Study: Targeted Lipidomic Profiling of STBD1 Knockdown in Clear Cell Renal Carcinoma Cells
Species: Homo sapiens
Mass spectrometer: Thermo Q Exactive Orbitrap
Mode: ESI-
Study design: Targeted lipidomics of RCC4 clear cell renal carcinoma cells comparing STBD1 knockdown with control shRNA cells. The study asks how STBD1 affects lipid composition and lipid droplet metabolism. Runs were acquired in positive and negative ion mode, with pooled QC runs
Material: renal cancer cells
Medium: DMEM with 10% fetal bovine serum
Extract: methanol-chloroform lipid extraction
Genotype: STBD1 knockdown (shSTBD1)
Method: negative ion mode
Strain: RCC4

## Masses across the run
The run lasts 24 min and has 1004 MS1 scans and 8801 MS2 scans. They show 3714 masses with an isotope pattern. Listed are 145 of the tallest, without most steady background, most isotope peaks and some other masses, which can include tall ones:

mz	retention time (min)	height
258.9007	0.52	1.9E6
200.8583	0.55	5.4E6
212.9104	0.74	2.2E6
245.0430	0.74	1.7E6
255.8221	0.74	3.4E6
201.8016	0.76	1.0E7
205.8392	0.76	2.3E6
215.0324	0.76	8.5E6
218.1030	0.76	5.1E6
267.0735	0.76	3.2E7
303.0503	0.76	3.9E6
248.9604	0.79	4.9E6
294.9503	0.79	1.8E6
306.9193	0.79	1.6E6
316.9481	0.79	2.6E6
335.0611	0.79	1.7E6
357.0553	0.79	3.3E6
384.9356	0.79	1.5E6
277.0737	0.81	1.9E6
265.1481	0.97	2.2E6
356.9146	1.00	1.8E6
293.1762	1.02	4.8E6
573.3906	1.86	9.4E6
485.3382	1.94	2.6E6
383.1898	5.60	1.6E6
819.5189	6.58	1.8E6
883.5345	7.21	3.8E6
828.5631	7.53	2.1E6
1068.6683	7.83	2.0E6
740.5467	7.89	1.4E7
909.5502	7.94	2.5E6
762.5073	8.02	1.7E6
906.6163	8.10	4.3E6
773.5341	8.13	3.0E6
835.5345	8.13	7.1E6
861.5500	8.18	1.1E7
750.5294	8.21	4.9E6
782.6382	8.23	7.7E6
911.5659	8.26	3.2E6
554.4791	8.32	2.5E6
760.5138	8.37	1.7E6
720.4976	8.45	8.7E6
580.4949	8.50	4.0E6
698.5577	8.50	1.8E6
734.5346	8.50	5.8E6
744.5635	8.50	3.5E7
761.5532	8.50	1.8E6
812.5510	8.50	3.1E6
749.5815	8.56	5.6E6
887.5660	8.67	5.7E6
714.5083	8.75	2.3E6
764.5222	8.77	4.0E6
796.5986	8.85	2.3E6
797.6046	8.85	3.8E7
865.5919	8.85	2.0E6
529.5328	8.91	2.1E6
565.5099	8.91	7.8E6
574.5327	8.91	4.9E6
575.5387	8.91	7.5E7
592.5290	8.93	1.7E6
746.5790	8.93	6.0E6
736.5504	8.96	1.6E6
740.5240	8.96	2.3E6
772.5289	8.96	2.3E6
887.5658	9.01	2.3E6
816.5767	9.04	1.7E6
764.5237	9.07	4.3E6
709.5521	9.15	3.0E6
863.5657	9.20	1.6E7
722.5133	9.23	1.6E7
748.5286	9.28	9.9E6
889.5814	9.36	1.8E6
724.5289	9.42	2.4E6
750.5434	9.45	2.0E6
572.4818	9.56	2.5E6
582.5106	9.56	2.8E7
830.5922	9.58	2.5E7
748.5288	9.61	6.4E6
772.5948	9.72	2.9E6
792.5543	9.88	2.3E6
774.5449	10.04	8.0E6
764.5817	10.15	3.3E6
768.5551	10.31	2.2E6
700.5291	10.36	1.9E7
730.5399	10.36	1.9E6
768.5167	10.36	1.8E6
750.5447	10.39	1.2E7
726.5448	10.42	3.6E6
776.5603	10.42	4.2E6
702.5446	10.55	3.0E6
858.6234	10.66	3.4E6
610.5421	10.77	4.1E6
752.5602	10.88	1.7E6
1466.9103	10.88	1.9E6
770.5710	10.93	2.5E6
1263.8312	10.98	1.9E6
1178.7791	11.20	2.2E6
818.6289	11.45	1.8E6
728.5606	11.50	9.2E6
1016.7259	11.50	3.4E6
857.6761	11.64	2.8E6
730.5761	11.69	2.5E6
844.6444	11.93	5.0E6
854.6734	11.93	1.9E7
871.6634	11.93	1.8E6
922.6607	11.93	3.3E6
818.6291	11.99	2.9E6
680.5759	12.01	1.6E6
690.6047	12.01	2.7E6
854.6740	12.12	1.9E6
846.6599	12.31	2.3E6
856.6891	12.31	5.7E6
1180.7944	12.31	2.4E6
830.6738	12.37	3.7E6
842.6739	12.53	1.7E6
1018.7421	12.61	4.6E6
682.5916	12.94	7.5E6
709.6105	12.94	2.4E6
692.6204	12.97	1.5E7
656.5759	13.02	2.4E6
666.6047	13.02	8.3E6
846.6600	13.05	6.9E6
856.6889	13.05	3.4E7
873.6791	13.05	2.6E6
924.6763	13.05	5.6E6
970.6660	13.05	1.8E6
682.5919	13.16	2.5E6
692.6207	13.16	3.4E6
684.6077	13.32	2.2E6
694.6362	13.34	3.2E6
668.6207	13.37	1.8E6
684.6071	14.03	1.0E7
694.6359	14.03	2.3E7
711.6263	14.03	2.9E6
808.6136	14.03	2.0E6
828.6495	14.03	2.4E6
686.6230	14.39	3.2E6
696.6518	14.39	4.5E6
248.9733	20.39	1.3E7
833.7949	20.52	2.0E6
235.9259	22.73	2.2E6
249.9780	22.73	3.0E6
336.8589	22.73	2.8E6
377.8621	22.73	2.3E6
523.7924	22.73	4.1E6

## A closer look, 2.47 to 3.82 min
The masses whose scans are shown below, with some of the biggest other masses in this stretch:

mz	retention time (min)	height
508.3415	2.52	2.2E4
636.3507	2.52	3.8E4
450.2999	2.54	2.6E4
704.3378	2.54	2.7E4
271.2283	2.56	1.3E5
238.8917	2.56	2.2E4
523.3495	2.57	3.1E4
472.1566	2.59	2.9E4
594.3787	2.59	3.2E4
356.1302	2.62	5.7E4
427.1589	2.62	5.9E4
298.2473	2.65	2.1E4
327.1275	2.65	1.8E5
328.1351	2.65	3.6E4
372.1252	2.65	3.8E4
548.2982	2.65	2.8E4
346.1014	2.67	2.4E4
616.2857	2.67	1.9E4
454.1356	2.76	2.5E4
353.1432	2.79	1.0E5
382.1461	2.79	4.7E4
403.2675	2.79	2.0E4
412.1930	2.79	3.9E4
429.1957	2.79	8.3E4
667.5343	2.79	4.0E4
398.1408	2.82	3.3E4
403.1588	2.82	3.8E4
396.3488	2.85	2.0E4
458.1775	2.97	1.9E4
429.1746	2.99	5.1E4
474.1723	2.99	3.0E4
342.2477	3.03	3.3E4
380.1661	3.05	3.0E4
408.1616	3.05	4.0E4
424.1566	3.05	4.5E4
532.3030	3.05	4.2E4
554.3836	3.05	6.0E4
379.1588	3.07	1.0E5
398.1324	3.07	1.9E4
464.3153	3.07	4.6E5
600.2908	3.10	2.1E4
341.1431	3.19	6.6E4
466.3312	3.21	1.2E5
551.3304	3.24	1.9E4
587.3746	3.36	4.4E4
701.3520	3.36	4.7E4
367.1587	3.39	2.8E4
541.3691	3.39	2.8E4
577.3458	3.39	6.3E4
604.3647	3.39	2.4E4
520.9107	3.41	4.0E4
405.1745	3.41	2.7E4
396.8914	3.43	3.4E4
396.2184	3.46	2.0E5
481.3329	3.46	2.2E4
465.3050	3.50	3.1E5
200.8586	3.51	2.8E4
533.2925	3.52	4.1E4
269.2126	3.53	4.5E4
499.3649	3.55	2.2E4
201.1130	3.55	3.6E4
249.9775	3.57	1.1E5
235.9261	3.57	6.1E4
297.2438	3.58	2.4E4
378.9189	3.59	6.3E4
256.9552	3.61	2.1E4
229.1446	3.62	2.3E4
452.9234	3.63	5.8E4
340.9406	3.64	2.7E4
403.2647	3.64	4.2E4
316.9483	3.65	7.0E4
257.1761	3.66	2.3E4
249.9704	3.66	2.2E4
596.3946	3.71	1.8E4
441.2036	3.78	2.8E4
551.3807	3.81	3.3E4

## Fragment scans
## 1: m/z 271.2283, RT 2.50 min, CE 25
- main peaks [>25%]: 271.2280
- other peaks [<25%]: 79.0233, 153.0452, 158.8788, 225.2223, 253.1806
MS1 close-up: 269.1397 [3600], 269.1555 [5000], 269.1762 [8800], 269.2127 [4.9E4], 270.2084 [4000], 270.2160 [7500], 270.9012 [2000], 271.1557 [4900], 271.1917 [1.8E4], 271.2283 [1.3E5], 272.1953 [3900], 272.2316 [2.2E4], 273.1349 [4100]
Ion formula C16H31O3-; adduct and structure open. Estimated probability 0.93. Likely class: Fatty Acyls.
Annotated peaks: 225.2223 C15H29O- (loss of CH2O2) | 271.2280 precursor

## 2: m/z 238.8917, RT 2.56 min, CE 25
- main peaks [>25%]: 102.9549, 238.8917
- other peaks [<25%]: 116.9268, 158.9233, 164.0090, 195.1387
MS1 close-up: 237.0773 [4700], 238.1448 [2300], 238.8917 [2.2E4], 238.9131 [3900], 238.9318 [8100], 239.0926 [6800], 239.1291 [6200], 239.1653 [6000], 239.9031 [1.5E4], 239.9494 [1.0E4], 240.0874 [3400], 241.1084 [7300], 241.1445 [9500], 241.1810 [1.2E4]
Reads as inorganic or metal-containing ion. Estimated probability 0.65. The spectrum may be mixed.

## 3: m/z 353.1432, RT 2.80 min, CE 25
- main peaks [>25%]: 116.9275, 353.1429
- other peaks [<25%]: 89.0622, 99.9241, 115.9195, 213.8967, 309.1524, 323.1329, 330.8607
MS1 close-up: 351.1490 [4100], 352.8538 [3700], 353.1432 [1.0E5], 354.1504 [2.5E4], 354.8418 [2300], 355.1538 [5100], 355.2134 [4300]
Precursor loses CH2O to 323.1329, CO2 to 309.1524.

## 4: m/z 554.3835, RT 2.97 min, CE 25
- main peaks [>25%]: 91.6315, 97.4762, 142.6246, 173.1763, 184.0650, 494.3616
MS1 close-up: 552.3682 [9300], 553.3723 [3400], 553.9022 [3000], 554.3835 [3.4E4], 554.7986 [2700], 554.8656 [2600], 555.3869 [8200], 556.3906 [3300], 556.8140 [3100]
Ion formula C27H57NO8P-; adduct and structure open. This scan alone may not settle the call. Much of the strong signal is not assigned to this ion.

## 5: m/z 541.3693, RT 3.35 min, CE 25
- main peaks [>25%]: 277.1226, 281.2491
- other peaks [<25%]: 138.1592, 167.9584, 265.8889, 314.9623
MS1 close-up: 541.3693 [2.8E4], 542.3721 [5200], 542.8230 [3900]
Tentative formulas, best first: C37H49O3- 0.67. Top candidate: [M-H]- of C37H50O3. Under C37H49O3-: assigned product ions: 281.2491 C18H33O2-, 277.1226 C19H17O2-.

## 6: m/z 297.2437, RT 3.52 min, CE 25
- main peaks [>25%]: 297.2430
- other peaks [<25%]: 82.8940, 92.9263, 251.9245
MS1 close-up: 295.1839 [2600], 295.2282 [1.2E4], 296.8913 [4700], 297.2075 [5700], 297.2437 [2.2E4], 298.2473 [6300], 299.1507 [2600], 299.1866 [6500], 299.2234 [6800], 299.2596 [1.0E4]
Ion formula C18H33O3-; adduct and structure open.

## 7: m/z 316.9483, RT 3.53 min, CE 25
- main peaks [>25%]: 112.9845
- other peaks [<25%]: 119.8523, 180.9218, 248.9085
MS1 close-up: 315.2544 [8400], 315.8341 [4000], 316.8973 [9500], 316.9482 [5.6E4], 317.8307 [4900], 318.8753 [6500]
Reads as inorganic or metal-containing ion. Estimated probability 0.80.

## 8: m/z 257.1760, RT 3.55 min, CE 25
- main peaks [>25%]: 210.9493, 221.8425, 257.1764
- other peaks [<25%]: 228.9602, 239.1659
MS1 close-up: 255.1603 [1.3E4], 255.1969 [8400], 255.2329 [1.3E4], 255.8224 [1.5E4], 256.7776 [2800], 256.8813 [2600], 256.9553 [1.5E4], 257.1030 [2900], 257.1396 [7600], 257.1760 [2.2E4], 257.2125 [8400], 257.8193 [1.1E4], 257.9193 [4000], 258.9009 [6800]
Ion formula probably C14H25O4-. The spectrum may be mixed.

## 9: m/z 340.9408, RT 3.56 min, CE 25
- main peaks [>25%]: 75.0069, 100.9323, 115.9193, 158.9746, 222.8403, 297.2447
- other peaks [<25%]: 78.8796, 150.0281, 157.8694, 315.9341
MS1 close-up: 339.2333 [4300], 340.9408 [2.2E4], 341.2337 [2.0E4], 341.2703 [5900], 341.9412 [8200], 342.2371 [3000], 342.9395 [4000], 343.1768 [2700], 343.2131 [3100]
Reads as inorganic or metal-containing ion. Estimated probability 0.80. The spectrum may be mixed.

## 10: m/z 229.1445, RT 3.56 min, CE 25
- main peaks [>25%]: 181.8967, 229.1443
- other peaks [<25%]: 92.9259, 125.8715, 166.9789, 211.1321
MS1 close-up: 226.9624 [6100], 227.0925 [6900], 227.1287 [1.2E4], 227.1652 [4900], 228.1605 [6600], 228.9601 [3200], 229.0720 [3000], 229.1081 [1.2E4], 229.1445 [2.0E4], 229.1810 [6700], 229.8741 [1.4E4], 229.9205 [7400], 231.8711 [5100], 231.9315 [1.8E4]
Ion formula probably C12H21O4-. The spectrum may be mixed.

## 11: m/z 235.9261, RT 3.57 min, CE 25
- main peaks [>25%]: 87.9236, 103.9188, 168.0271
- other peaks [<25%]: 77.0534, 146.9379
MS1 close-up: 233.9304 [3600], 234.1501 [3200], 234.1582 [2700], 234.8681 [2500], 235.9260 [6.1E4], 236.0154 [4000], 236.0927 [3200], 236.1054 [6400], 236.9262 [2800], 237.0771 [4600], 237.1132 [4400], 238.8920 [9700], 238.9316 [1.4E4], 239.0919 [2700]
Reads as inorganic or metal-containing ion. Estimated probability 0.65.

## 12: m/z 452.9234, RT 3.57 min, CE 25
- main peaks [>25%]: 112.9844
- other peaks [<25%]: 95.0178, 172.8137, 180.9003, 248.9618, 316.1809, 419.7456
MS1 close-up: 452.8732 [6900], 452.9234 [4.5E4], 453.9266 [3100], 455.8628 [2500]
Reads as inorganic or metal-containing ion. Estimated probability 0.80.

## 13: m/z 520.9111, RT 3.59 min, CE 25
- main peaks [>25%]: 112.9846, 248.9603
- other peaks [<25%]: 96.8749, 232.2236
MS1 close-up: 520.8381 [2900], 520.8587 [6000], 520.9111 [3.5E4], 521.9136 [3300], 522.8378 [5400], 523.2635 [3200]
Reads as inorganic or metal-containing ion. Estimated probability 0.65.

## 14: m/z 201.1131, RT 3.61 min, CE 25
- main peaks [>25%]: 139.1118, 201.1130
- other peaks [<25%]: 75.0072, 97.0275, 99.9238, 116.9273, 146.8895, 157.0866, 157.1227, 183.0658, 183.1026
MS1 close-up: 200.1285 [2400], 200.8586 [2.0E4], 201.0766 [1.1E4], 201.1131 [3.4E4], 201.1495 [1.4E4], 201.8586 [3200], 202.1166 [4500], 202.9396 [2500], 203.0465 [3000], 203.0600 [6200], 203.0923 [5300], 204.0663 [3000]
Ion formula probably C10H17O4-. This scan alone may not settle the call. The spectrum may be mixed.

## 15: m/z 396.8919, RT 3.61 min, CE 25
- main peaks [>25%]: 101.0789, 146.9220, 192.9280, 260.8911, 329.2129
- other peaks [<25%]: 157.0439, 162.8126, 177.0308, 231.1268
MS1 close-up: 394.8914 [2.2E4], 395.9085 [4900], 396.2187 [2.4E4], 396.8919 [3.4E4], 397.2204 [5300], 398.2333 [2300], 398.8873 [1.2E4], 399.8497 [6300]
Reads as inorganic or metal-containing ion. This scan alone may not settle the call. Estimated probability 0.78.

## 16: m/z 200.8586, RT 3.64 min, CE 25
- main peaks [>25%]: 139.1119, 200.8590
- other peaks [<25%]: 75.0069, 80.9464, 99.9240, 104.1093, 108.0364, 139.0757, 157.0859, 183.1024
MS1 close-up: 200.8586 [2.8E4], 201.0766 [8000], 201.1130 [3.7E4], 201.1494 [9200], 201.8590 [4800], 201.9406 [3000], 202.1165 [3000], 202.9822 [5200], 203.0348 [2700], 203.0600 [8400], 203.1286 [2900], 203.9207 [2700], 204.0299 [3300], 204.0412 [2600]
Reads as inorganic or metal-containing ion. This scan alone may not settle the call. Estimated probability 0.78. The spectrum may be mixed.

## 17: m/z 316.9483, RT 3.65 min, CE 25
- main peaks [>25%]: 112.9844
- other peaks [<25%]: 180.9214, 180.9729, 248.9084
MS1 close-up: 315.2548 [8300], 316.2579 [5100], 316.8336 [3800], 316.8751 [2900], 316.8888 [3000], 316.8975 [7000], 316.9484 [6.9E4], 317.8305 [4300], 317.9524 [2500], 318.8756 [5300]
Reads as inorganic or metal-containing ion. Estimated probability 0.80.

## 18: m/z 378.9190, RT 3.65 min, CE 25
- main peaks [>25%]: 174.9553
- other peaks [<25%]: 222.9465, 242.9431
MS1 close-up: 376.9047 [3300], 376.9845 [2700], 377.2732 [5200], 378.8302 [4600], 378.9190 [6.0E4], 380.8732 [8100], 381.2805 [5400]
Reads as inorganic or metal-containing ion. This scan alone may not settle the call. Estimated probability 0.78.

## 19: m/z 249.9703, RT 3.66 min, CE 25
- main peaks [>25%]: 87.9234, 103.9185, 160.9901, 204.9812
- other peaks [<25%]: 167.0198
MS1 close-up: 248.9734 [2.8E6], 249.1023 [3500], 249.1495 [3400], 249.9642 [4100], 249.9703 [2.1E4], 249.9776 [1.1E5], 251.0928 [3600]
Reads as inorganic or metal-containing ion. Estimated probability 0.80. The spectrum may be mixed.

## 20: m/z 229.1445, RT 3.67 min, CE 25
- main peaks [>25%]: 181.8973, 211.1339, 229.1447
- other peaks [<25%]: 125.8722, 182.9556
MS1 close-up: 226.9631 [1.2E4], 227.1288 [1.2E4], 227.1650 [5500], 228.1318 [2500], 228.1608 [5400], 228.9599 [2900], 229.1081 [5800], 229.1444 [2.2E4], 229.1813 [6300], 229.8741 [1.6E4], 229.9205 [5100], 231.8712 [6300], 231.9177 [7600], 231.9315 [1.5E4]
Ion formula probably C12H21O4-.

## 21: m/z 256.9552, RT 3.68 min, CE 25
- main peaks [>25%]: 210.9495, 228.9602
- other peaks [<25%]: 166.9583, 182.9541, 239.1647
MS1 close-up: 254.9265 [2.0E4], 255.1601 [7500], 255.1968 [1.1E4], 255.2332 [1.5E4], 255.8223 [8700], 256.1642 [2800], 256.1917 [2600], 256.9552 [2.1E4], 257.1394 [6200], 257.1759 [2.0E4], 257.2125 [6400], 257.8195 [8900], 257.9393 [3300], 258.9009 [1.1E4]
Reads as inorganic or metal-containing ion. Estimated probability 0.80. The spectrum may be mixed.

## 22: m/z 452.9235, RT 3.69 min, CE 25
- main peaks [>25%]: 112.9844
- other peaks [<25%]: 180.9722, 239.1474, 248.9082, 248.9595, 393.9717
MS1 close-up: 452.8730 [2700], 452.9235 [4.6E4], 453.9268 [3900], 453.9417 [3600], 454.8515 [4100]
Reads as inorganic or metal-containing ion. Estimated probability 0.80.

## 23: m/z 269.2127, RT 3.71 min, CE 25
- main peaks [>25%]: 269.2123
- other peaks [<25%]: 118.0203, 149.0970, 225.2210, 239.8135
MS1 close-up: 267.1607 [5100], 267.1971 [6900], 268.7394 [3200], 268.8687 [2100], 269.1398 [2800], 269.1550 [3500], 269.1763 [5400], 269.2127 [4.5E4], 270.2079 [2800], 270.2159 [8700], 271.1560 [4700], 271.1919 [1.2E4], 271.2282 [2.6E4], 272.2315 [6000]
Ion formula probably C16H29O3-. This scan alone may not settle the call.

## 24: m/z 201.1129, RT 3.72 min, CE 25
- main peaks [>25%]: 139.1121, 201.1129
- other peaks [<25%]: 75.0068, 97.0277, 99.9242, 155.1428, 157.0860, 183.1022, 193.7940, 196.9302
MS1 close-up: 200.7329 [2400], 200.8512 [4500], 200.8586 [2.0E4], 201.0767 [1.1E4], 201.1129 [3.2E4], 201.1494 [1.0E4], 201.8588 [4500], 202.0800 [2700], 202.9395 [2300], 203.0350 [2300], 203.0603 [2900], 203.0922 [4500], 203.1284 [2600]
C10H17O4-; most likely C10H18O4 as [M-H]-. No structure assigned. This scan alone may not settle the call. Estimated probability 0.84. The spectrum may be mixed.
Chance of each structure for C10H18O4 [M-H]-: 0.13 Sebacic acid, O=C(O)CCCCCCCCC(=O)O | 0.87 other
Annotated peaks: 139.1121 C9H15O- (loss of CH2O3) | 157.0860 C8H13O3- (loss of C2H4O) | 183.1022 C10H15O3- (loss of H2O) | 201.1129 precursor

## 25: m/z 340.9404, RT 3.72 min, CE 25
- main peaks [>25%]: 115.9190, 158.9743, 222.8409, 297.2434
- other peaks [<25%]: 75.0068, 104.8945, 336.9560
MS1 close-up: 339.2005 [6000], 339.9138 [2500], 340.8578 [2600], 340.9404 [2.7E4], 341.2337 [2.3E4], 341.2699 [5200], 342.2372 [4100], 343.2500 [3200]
Reads as inorganic or metal-containing ion. This scan alone may not settle the call. Estimated probability 0.78. The spectrum may be mixed.

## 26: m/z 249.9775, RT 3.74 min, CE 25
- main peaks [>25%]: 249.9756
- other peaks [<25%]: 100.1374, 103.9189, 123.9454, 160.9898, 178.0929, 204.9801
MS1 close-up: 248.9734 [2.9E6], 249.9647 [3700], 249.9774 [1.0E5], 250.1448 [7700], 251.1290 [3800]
Reads as inorganic or metal-containing ion. Estimated probability 0.80.

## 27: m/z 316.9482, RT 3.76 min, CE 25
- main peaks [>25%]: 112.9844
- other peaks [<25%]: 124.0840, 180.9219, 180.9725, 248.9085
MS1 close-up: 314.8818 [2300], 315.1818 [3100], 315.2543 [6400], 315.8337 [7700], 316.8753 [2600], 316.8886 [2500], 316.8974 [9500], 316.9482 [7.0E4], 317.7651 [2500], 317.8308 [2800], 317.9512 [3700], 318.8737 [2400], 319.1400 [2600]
Reads as inorganic or metal-containing ion. Estimated probability 0.80.

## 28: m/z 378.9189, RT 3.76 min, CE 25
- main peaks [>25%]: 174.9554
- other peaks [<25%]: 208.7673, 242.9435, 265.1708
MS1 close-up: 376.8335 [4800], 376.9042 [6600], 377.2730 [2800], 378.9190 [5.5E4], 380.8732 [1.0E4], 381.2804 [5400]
Reads as inorganic or metal-containing ion. Estimated probability 0.65.

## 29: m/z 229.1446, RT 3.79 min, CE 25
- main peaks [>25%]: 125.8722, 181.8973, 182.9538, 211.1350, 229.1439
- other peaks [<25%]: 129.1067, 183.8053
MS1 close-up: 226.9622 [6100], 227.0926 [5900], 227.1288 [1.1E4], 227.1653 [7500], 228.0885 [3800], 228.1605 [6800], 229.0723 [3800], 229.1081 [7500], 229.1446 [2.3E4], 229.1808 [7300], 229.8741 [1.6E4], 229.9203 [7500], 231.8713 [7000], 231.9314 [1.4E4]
Ion formula probably C12H21O4-.

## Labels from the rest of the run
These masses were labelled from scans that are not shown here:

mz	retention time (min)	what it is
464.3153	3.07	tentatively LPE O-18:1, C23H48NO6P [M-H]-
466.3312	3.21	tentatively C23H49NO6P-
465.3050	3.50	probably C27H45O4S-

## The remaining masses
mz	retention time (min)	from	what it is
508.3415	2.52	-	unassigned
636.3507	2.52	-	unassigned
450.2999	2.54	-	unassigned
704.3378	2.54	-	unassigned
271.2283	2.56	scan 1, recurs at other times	C16H31O3- (perhaps background, or a peak's tail)
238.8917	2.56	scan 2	probably an inorganic or metal-containing ion
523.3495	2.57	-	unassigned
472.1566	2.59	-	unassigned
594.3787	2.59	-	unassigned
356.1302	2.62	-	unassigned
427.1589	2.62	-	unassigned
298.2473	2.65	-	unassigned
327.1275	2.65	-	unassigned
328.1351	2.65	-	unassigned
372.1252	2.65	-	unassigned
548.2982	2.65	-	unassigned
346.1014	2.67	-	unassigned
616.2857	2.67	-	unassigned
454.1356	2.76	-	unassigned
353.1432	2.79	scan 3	unassigned
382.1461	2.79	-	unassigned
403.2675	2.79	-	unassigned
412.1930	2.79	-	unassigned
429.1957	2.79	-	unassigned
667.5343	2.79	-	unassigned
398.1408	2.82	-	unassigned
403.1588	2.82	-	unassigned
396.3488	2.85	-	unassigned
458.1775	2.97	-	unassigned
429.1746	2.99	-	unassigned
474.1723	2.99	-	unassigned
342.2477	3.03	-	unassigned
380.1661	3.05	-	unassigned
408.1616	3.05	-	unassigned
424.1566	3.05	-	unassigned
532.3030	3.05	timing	probably [M-H+HCOONa]- of the molecule that gives 464.3153 (tentatively LPE O-18:1)
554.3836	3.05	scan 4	probably C27H57NO8P- (the spectrum may be mixed)
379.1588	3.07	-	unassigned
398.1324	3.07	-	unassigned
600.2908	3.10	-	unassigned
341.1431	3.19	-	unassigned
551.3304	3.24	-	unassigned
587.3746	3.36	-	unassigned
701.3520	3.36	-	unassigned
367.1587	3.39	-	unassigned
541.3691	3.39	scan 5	unassigned
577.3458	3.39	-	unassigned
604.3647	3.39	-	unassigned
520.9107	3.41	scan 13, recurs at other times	probably an inorganic or metal-containing ion (perhaps background, or a peak's tail)
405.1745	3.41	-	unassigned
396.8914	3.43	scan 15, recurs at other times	probably an inorganic or metal-containing ion (perhaps background, or a peak's tail)
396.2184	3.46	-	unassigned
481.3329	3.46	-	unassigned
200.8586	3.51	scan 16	probably an inorganic or metal-containing ion
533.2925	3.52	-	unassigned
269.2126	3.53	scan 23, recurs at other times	tentatively C16H29O3- (perhaps background, or a peak's tail)
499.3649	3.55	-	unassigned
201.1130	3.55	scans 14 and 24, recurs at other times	probably C10H18O4 [M-H]- (the spectrum may be mixed) (perhaps background, or a peak's tail)
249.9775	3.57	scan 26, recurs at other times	probably an inorganic or metal-containing ion (perhaps background, or a peak's tail)
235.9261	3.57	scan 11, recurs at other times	probably an inorganic or metal-containing ion (perhaps background, or a peak's tail)
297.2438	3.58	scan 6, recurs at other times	probably C18H33O3- (perhaps background, or a peak's tail)
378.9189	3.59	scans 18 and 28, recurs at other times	probably an inorganic or metal-containing ion (perhaps background, or a peak's tail)
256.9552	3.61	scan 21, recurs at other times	probably an inorganic or metal-containing ion (perhaps background, or a peak's tail)
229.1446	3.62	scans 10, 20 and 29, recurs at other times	tentatively C12H21O4- (the spectrum may be mixed) (perhaps background, or a peak's tail)
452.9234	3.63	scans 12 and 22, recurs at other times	probably an inorganic or metal-containing ion (perhaps background, or a peak's tail)
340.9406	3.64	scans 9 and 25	probably an inorganic or metal-containing ion
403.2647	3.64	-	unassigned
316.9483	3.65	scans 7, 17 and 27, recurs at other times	probably an inorganic or metal-containing ion (perhaps background, or a peak's tail)
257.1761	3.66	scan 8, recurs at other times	tentatively C14H25O4- (the spectrum may be mixed) (perhaps background, or a peak's tail)
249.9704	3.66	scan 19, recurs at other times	probably an inorganic or metal-containing ion (perhaps background, or a peak's tail)
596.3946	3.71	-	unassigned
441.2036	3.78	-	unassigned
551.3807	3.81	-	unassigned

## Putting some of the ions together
- At 3.07 min, 2 masses probably come from one molecule, tentatively LPE O-18:1 (C23H48NO6P): 464.3153 [M-H]- and 532.3030 [M-H+HCOONa]-.